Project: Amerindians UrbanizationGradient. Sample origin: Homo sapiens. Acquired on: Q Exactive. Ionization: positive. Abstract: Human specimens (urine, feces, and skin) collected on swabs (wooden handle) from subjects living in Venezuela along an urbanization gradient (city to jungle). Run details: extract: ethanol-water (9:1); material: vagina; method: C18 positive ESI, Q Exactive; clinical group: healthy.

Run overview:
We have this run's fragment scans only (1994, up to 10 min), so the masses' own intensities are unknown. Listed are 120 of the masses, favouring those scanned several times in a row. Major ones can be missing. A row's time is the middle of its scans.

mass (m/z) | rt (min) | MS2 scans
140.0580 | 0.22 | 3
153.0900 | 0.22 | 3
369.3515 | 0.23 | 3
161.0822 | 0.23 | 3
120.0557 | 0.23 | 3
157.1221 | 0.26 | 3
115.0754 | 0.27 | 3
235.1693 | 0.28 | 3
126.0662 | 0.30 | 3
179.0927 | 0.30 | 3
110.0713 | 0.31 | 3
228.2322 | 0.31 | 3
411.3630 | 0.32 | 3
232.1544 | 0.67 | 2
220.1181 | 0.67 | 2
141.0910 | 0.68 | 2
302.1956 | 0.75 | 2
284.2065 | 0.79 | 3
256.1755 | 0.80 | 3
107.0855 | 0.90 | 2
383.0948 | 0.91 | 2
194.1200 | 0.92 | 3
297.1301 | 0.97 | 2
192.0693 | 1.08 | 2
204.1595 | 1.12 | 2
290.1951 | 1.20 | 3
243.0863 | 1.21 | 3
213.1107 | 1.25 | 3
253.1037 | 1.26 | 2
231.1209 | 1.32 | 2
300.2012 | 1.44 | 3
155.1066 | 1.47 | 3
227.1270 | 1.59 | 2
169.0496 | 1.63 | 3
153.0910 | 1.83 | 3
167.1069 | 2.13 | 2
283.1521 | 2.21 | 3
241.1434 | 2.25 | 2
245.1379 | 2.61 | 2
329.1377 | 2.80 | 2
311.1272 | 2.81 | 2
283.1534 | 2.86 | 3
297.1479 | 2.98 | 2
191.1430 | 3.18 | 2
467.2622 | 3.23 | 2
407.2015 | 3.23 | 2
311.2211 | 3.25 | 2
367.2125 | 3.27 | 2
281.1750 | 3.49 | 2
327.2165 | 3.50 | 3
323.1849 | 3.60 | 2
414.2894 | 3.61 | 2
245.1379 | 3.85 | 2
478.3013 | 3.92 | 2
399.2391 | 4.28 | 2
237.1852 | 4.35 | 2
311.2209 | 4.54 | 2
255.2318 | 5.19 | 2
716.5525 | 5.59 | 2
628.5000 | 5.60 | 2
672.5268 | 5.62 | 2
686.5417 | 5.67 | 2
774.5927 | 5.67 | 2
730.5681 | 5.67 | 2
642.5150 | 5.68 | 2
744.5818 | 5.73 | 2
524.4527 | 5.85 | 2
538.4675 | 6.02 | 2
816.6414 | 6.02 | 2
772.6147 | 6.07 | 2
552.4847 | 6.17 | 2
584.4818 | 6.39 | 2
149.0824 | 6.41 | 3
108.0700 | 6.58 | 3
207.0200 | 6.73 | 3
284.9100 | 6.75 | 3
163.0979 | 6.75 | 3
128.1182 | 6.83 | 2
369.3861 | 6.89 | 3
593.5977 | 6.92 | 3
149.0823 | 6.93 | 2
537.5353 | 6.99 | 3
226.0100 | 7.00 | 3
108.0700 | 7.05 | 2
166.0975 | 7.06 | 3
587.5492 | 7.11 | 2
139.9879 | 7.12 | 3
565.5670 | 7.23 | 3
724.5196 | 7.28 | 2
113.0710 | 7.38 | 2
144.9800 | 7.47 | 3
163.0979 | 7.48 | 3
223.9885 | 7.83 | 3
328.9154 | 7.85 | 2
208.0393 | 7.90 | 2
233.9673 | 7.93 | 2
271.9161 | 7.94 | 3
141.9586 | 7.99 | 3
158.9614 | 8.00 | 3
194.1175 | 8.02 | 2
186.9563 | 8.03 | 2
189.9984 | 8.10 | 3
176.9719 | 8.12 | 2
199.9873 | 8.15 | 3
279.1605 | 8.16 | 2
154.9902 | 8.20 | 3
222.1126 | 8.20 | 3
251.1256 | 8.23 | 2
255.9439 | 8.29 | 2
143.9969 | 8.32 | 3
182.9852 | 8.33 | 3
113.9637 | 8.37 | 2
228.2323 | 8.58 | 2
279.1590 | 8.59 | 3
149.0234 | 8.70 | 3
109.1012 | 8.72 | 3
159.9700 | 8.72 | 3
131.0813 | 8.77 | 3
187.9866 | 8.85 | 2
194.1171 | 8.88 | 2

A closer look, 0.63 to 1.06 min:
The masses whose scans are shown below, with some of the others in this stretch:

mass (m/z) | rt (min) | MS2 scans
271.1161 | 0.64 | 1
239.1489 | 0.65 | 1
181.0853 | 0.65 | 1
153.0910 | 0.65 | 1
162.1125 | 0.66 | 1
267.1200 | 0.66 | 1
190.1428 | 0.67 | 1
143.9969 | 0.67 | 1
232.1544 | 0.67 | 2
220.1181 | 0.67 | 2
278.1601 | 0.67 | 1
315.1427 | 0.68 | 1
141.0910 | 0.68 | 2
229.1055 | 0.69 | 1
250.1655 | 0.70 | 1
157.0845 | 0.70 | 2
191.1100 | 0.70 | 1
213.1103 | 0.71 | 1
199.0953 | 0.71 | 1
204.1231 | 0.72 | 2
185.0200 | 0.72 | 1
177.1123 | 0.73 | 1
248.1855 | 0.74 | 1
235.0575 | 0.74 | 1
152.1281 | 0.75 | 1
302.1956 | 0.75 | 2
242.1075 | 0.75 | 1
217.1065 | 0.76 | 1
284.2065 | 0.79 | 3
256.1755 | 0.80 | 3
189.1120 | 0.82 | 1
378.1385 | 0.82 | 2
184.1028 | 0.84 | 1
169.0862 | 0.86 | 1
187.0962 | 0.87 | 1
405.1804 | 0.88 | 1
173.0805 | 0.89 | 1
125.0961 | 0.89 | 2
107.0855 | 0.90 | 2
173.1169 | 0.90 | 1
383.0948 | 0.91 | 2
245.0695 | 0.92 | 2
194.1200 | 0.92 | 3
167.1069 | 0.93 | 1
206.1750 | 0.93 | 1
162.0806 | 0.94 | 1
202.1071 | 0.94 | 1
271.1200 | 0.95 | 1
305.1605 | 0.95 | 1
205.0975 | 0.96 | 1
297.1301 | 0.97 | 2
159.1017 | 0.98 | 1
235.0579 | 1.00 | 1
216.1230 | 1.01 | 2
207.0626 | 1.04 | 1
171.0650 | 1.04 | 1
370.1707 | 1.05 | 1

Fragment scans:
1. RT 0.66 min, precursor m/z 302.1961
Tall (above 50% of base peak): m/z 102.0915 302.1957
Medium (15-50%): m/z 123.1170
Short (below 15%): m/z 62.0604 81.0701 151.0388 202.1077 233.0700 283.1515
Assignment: [M+H]+ of C15H27NO5; best candidate, uncertain: CC1(C)CC(OC(=O)CCC(=O)O)CC(C)(C)N1CCO. Estimated probability 0.68.
Peak formulas, by exact mass: 62.0604 C2H8NO+; 81.0701 C6H9+; 102.0915 C5H12NO+; 123.1170 C9H15+; 151.0388 C8H7O3+; 202.1077 C9H16NO4+; 302.1957 C15H28NO5+ precursor
Chance of each structure for C15H27NO5 [M+H]+: CC1(C)CC(OC(=O)CCC(=O)O)CC(C)(C)N1CCO: 68%; other: 32%

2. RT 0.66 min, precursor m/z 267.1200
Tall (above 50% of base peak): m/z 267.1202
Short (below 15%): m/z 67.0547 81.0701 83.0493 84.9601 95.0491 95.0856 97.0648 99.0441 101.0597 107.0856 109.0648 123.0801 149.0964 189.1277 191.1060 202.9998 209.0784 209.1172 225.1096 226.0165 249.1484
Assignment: Ion formula probably C12H20NaO5+. Estimated probability 0.59.
Peak formulas, by exact mass: 67.0547 C5H7+; 81.0701 C6H9+; 83.0493 C5H7O+; 95.0491 C6H7O+; 95.0856 C7H11+; 97.0648 C6H9O+; 99.0441 C5H7O2+; 101.0597 C5H9O2+; 107.0856 C8H11+; 109.0648 C7H9O+; 149.0964 C10H13O+; 191.1060 C12H15O2+; 209.0784 C9H14NaO4+ loss of C3H6O; 209.1172 C12H17O3+; 225.1096 C10H18NaO4+ loss of C2H2O; 267.1202 C12H20NaO5+ precursor

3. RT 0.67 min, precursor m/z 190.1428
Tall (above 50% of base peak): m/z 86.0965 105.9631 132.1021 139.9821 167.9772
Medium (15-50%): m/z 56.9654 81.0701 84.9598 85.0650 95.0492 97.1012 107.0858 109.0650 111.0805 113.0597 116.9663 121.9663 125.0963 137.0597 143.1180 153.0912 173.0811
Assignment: Composition C9H20NO3+; not identified further. This scan alone may not settle the call.

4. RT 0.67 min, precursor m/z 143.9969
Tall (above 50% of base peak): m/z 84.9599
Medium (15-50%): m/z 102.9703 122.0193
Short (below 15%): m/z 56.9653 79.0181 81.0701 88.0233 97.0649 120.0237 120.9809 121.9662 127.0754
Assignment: Reads as inorganic or metal-containing ion. Estimated probability 0.80.

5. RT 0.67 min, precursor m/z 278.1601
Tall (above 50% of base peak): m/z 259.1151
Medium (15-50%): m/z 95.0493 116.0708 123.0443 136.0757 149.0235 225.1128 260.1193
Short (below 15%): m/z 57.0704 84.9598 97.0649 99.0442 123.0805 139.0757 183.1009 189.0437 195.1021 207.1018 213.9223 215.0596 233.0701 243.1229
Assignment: Composition C12H24NO6+; not identified further. This scan alone may not settle the call. Estimated probability 0.95.
Peak formulas, by exact mass: 57.0704 C4H9+; 95.0493 C6H7O+; 97.0649 C6H9O+; 99.0442 C5H7O2+; 123.0443 C7H7O2+; 139.0757 C8H11O2+; 149.0235 C8H5O3+; 183.1009 C10H15O3+; 195.1021 C11H15O3+; 207.1018 C12H15O3+; 225.1128 C12H17O4+ loss of 2 H2O + NH3; 243.1229 C12H19O5+ loss of H2O + NH3

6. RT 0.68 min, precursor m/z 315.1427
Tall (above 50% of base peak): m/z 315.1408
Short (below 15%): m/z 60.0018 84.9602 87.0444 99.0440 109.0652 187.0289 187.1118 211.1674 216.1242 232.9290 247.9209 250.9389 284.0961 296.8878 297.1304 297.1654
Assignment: Fragments with one fitting formula: 109.0652 C7H9O+, 87.0444 C4H7O2+. Formula: undetermined. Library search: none.

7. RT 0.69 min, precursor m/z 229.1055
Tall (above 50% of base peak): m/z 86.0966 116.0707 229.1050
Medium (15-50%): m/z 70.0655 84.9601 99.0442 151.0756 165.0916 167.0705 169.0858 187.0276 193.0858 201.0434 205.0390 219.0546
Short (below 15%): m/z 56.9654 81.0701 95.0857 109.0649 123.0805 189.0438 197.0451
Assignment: Fragments with one fitting formula: 95.0857 C7H11+, 86.0966 C5H12N+, 81.0701 C6H9+, 70.0655 C4H8N+. Commonly read as 86.0966 (leucine or isoleucine immonium), 70.0655 (proline immonium), though other structures fit. Formula: undetermined. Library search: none.

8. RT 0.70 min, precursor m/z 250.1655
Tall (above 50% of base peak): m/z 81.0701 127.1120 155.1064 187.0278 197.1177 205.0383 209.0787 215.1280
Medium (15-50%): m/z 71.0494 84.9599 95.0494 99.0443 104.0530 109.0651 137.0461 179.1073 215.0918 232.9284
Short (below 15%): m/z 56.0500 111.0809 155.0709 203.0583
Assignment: C11H24NO5+; most likely C11H20O5 as [M+NH4]+. No structure assigned. Estimated probability 0.97.
Peak formulas, by exact mass: 71.0494 C4H7O+; 81.0701 C6H9+; 95.0494 C6H7O+; 99.0443 C5H7O2+; 109.0651 C7H9O+; 111.0809 C7H11O+; 127.1120 C8H15O+; 155.0709 C8H11O3+; 155.1064 C9H15O2+; 179.1073 C11H15O2+; 197.1177 C11H17O3+ loss of 2 H2O + NH3; 215.1280 C11H19O4+ loss of H2O + NH3

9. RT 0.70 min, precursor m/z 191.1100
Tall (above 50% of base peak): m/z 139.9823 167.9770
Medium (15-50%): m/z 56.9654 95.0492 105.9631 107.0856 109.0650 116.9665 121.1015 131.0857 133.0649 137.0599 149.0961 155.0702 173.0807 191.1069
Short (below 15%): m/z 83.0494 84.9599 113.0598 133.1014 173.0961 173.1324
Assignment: Formula: undetermined. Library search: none.

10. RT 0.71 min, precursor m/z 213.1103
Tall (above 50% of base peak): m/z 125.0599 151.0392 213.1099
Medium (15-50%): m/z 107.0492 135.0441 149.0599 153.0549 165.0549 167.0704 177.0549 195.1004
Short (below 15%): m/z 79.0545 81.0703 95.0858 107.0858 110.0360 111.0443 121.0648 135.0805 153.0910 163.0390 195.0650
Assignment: Ion formula probably C9H18NaO4+. The call may need more than this one scan.

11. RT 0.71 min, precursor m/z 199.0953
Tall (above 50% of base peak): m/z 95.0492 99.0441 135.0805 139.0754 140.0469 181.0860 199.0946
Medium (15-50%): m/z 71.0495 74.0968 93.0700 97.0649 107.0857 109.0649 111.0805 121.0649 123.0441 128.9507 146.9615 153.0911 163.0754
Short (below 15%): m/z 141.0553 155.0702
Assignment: Precursor loses H2O to 181.0860, 2 H2O to 163.0754, C2H4O2 to 139.0754, CH2O2 + H2O to 135.0805. Fragments with one fitting formula: 141.0553 C7H9O3+, 107.0857 C8H11+, 93.0700 C7H9+, 71.0495 C4H7O+. Formula: undetermined. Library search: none.

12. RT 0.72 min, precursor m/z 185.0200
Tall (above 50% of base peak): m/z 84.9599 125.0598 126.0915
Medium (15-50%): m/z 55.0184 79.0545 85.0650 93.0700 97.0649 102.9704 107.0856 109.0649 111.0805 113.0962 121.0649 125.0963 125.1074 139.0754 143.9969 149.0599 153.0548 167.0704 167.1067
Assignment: Fragments with one fitting formula: 55.0184 C3H3O+. Formula: undetermined. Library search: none.

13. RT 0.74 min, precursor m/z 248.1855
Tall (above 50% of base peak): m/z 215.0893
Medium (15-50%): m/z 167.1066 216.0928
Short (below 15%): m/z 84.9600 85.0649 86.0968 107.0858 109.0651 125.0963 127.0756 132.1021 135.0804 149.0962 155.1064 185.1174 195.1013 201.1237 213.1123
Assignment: C12H26NO4+; most likely C12H22O4 as [M+NH4]+. No structure assigned. Some main peaks are unassigned, so the spectrum may be mixed.

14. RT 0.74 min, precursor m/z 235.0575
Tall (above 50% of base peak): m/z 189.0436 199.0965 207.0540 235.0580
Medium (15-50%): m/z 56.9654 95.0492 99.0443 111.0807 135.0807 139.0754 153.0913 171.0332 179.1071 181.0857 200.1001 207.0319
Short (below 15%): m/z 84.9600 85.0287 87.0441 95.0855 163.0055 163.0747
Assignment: Ion formula probably C10H12NaO5+. This scan alone may not settle the call. Some main peaks are unassigned, so the spectrum may be mixed.

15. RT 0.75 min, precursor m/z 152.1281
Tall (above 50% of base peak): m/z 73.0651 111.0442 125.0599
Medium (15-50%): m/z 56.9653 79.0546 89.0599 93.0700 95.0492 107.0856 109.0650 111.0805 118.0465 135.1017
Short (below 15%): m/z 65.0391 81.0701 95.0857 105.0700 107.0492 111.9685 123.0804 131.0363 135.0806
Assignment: [M+NH4]+ of C6H14O3; best candidate, uncertain: 2-(2-Ethoxyethoxy)ethanol, CCOCCOCCO. Some main peaks are unassigned, so the spectrum may be mixed.

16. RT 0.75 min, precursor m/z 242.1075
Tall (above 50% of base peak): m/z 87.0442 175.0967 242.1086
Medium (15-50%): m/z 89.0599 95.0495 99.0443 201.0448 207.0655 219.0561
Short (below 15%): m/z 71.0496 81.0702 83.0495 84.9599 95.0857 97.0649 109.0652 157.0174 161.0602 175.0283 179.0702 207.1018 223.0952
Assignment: Fragments with one fitting formula: 109.0652 C7H9O+, 95.0857 C7H11+, 95.0495 C6H7O+, 89.0599 C4H9O2+, 83.0495 C5H7O+, 81.0702 C6H9+, 71.0496 C4H7O+. Commonly read as 89.0599 (polyethylene glycol unit), though other structures fit. Formula: undetermined. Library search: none.

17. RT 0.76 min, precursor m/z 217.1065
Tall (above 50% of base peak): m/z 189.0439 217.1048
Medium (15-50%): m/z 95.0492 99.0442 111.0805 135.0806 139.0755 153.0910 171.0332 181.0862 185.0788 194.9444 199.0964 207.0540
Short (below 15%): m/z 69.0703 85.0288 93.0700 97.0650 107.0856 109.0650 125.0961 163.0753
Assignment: Precursor loses H2O to 199.0964, 2 H2O to 181.0862, 3 H2O to 163.0753, CH2O2 + H2O to 153.0910. Fragments with one fitting formula: 109.0650 C7H9O+, 107.0856 C8H11+, 93.0700 C7H9+, 85.0288 C4H5O2+, 69.0703 C5H9+. Formula: undetermined. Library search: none.

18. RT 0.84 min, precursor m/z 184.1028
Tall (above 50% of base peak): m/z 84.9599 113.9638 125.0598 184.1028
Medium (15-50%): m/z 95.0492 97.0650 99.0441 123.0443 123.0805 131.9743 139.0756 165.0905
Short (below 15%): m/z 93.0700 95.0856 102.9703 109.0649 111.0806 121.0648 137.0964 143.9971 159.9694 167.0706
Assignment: Formula: undetermined. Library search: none.

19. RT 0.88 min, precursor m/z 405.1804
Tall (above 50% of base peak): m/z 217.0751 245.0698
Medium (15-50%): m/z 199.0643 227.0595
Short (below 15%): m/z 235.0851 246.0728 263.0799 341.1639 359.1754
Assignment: Ranked ion formulas (unconfirmed): C16H29N4O6S+ 0.24. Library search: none.

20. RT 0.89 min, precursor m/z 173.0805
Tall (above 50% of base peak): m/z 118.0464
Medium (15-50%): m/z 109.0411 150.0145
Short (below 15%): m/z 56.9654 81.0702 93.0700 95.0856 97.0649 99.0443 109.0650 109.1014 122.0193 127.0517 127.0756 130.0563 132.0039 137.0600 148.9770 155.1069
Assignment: Composition C8H13O4+; not identified further. This scan alone may not settle the call. Some main peaks are unassigned, so the spectrum may be mixed.

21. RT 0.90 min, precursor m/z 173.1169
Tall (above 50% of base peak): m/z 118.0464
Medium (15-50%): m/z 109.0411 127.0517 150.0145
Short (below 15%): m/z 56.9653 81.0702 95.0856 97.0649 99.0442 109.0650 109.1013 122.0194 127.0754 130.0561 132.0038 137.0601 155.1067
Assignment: C9H17O3+; most likely C9H16O3 as [M+H]+. No structure assigned. Some main peaks are unassigned, so the spectrum may be mixed.

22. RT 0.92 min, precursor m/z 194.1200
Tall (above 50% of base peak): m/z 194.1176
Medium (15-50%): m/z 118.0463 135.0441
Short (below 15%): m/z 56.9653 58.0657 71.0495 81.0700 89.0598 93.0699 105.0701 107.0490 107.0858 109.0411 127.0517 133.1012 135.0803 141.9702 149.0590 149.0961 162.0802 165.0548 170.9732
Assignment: C11H16NO2+; most likely C11H15NO2 as [M+H]+. No structure assigned. Estimated probability 0.81.
Peak formulas, by exact mass: 58.0657 C3H8N+; 71.0495 C4H7O+; 81.0700 C6H9+; 93.0699 C7H9+; 105.0701 C8H9+ loss of C3H7NO2; 107.0490 C7H7O+ loss of C4H9NO; 107.0858 C8H11+ loss of C3H5NO2; 133.1012 C10H13+ loss of CH3NO2; 135.0441 C8H7O2+ loss of C3H9N; 135.0803 C9H11O+ loss of C2H5NO; 149.0590 C9H9O2+ loss of C2H7N; 149.0961 C10H13O+ loss of CH3NO; 194.1176 C11H16NO2+ precursor

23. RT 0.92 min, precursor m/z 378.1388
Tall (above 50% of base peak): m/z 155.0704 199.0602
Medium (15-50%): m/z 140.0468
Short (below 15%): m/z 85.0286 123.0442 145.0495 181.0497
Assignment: [M+NH4]+ of C15H20O10: Glucosyringic acid, COc1cc(C(=O)O)cc(OC)c1OC1OC(CO)C(O)C(O)C1O, or an isomer much like it. Estimated probability 0.94.
Peak formulas, by exact mass: 85.0286 C4H5O2+; 123.0442 C7H7O2+; 140.0468 C7H8O3+•; 145.0495 C6H9O4+; 155.0704 C8H11O3+; 181.0497 C9H9O4+; 199.0602 C9H11O5+
Chance of each structure for C15H20O10 [M+NH4]+: Glucosyringic acid, COc1cc(C(=O)O)cc(OC)c1OC1OC(CO)C(O)C(O)C1O: 40%; Benzoic acid + 1O, 2MeO, O-Hex, COc1cc(C(=O)OC2OC(CO)C(O)C(O)C2O)cc(OC)c1O: 12%; other: 48%

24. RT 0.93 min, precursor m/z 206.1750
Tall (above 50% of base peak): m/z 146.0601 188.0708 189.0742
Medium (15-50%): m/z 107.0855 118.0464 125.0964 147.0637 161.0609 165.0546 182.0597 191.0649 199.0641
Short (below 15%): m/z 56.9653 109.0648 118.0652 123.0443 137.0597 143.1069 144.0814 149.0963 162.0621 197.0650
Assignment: Ion formula probably C10H24NO3+. Some main peaks are unassigned, so the spectrum may be mixed.

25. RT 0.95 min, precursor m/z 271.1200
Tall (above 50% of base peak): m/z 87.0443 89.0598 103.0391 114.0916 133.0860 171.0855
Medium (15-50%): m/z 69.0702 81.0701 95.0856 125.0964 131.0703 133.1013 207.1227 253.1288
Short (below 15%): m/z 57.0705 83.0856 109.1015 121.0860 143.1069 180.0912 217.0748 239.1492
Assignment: Fragments with one fitting formula: 133.1013 C10H13+, 125.0964 C8H13O+, 121.0860 C5H13O3+, 114.0916 C6H12NO+, 109.1015 C8H13+, 95.0856 C7H11+, 89.0598 C4H9O2+, 87.0443 C4H7O2+, 83.0856 C6H11+, 81.0701 C6H9+, 69.0702 C5H9+, 57.0705 C4H9+. Commonly read as 89.0598 (polyethylene glycol unit), though other structures fit. Formula: undetermined. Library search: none.

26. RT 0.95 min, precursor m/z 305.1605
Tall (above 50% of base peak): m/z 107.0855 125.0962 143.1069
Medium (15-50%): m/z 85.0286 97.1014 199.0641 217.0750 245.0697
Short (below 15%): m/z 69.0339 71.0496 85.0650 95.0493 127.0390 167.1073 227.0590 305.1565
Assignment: Composition C14H25O7+; not identified further. Estimated probability 1.00.
Peak formulas, by exact mass: 69.0339 C4H5O+; 71.0496 C4H7O+; 85.0286 C4H5O2+; 85.0650 C5H9O+; 95.0493 C6H7O+; 97.1014 C7H13+; 107.0855 C8H11+; 125.0962 C8H13O+; 127.0390 C6H7O3+; 143.1069 C8H15O2+; 167.1073 C10H15O2+; 305.1565 C14H25O7+ precursor

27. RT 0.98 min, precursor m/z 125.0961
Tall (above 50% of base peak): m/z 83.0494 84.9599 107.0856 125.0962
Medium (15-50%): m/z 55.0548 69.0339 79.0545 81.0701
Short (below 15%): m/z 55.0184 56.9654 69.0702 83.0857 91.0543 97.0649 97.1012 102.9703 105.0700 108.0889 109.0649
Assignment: C8H13O+; most likely C8H12O as [M+H]+. No structure assigned. Estimated probability 0.75.
Peak formulas, by exact mass: 55.0184 C3H3O+ loss of C5H10; 55.0548 C4H7+ loss of C4H6O; 69.0339 C4H5O+ loss of C4H8; 69.0702 C5H9+ loss of C3H4O; 79.0545 C6H7+ loss of C2H6O; 81.0701 C6H9+ loss of C2H4O; 83.0494 C5H7O+ loss of C3H6; 83.0857 C6H11+ loss of C2H2O; 91.0543 C7H7+; 97.0649 C6H9O+ loss of C2H4; 97.1012 C7H13+ loss of CO; 107.0856 C8H11+ loss of H2O; 109.0649 C7H9O+ loss of CH4; 125.0962 C8H13O+ precursor
Chance of each structure for C8H12O [M+H]+: 3,5-Dimethyl-2-cyclohexen-1-one, CC1=CC(=O)CC(C)C1: 4%; 3,4-dimethylcyclohex-2-en-1-one, CC1=CC(=O)CCC1C: 4%; 2,5-dimethylcyclohex-2-en-1-one, CC1=CCC(C)CC1=O: 4%; other: 88%

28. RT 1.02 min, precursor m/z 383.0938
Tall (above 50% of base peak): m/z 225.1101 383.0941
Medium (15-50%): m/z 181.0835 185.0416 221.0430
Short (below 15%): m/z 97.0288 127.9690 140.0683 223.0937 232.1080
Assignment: Comes out with scan 23, and the two masses fit one molecule, C15H20O10, as [M+NH4]+ there and [M+Na]+ here. The ion is then C15H20NaO10+.

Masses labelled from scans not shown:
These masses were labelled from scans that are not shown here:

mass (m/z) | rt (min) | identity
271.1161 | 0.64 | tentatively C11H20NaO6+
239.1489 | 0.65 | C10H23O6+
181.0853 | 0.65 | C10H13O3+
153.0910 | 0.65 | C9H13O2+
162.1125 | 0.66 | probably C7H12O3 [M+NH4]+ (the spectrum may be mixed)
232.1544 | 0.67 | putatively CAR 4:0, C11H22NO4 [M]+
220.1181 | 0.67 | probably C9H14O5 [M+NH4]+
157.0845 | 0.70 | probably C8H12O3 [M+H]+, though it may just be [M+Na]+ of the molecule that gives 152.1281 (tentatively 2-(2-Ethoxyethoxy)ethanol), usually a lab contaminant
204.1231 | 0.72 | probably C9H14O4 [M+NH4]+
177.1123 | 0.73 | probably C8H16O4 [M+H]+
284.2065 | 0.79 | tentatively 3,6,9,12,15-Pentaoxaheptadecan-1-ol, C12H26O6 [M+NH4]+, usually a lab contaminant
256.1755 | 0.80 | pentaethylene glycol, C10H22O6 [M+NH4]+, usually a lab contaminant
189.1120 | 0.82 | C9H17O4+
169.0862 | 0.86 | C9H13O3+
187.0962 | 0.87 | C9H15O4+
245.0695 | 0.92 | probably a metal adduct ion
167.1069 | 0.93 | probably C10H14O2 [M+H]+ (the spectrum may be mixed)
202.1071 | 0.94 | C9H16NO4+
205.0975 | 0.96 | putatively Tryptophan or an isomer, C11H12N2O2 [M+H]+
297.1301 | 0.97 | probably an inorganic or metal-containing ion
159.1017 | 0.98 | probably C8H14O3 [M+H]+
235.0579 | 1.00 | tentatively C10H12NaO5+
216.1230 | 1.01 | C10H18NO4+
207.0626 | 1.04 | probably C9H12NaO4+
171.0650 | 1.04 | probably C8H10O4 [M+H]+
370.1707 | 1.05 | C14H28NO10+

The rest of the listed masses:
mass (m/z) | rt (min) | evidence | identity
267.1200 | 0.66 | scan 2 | tentatively C12H20NaO5+
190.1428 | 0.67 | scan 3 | probably C9H20NO3+
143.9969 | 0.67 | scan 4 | probably an inorganic or metal-containing ion
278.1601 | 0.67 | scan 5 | probably C12H24NO6+
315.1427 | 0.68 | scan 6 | not assigned
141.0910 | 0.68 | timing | probably [M+H-2H2O]+ of the molecule that gives 177.1123 (C8H16O4)
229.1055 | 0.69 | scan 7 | not assigned
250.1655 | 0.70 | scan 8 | probably C11H20O5 [M+NH4]+
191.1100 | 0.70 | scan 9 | not assigned
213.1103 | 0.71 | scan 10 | tentatively C9H18NaO4+
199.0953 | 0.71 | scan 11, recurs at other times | not assigned (perhaps background, or a peak's tail)
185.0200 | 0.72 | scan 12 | not assigned
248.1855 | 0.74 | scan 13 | probably C12H22O4 [M+NH4]+ (the spectrum may be mixed)
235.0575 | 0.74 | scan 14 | tentatively C10H12NaO5+ (the spectrum may be mixed)
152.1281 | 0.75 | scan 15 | tentatively 2-(2-Ethoxyethoxy)ethanol, C6H14O3 [M+NH4]+ (the spectrum may be mixed), usually a lab contaminant
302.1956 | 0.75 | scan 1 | tentatively CC1(C)CC(OC(=O)CCC(=O)O)CC(C)(C)N1CCO, C15H27NO5 [M+H]+, usually a lab contaminant
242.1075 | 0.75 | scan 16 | not assigned
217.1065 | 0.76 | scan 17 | not assigned
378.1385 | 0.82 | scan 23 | Glucosyringic acid or an isomer, C15H20O10 [M+NH4]+
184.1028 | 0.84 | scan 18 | not assigned
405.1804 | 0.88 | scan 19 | not assigned
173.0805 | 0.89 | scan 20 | probably C8H13O4+ (the spectrum may be mixed)
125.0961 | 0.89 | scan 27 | probably C8H12O [M+H]+
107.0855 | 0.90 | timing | probably [M+H-H2O]+ of the molecule that gives 125.0961 (C8H12O)
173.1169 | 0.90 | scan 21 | probably C9H16O3 [M+H]+ (the spectrum may be mixed)
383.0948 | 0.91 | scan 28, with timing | probably [M+Na]+ of the molecule that gives 378.1385 (Glucosyringic acid or an isomer)
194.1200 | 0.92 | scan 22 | probably C11H15NO2 [M+H]+
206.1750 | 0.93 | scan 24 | tentatively C10H24NO3+ (the spectrum may be mixed)
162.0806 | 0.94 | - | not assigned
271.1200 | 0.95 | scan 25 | not assigned
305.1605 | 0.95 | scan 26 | C14H25O7+

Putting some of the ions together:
- At 0.73 min, 2 masses probably come from one molecule, C8H16O4: 177.1123 [M+H]+ and 141.0910 [M+H-2H2O]+.
- At 0.82 min, 2 masses probably come from one molecule, Glucosyringic acid or an isomer (C15H20O10): 378.1385 [M+NH4]+ and 383.0948 [M+Na]+.
- At 0.89 min, 2 masses probably come from one molecule, C8H12O: 125.0961 [M+H]+ and 107.0855 [M+H-H2O]+.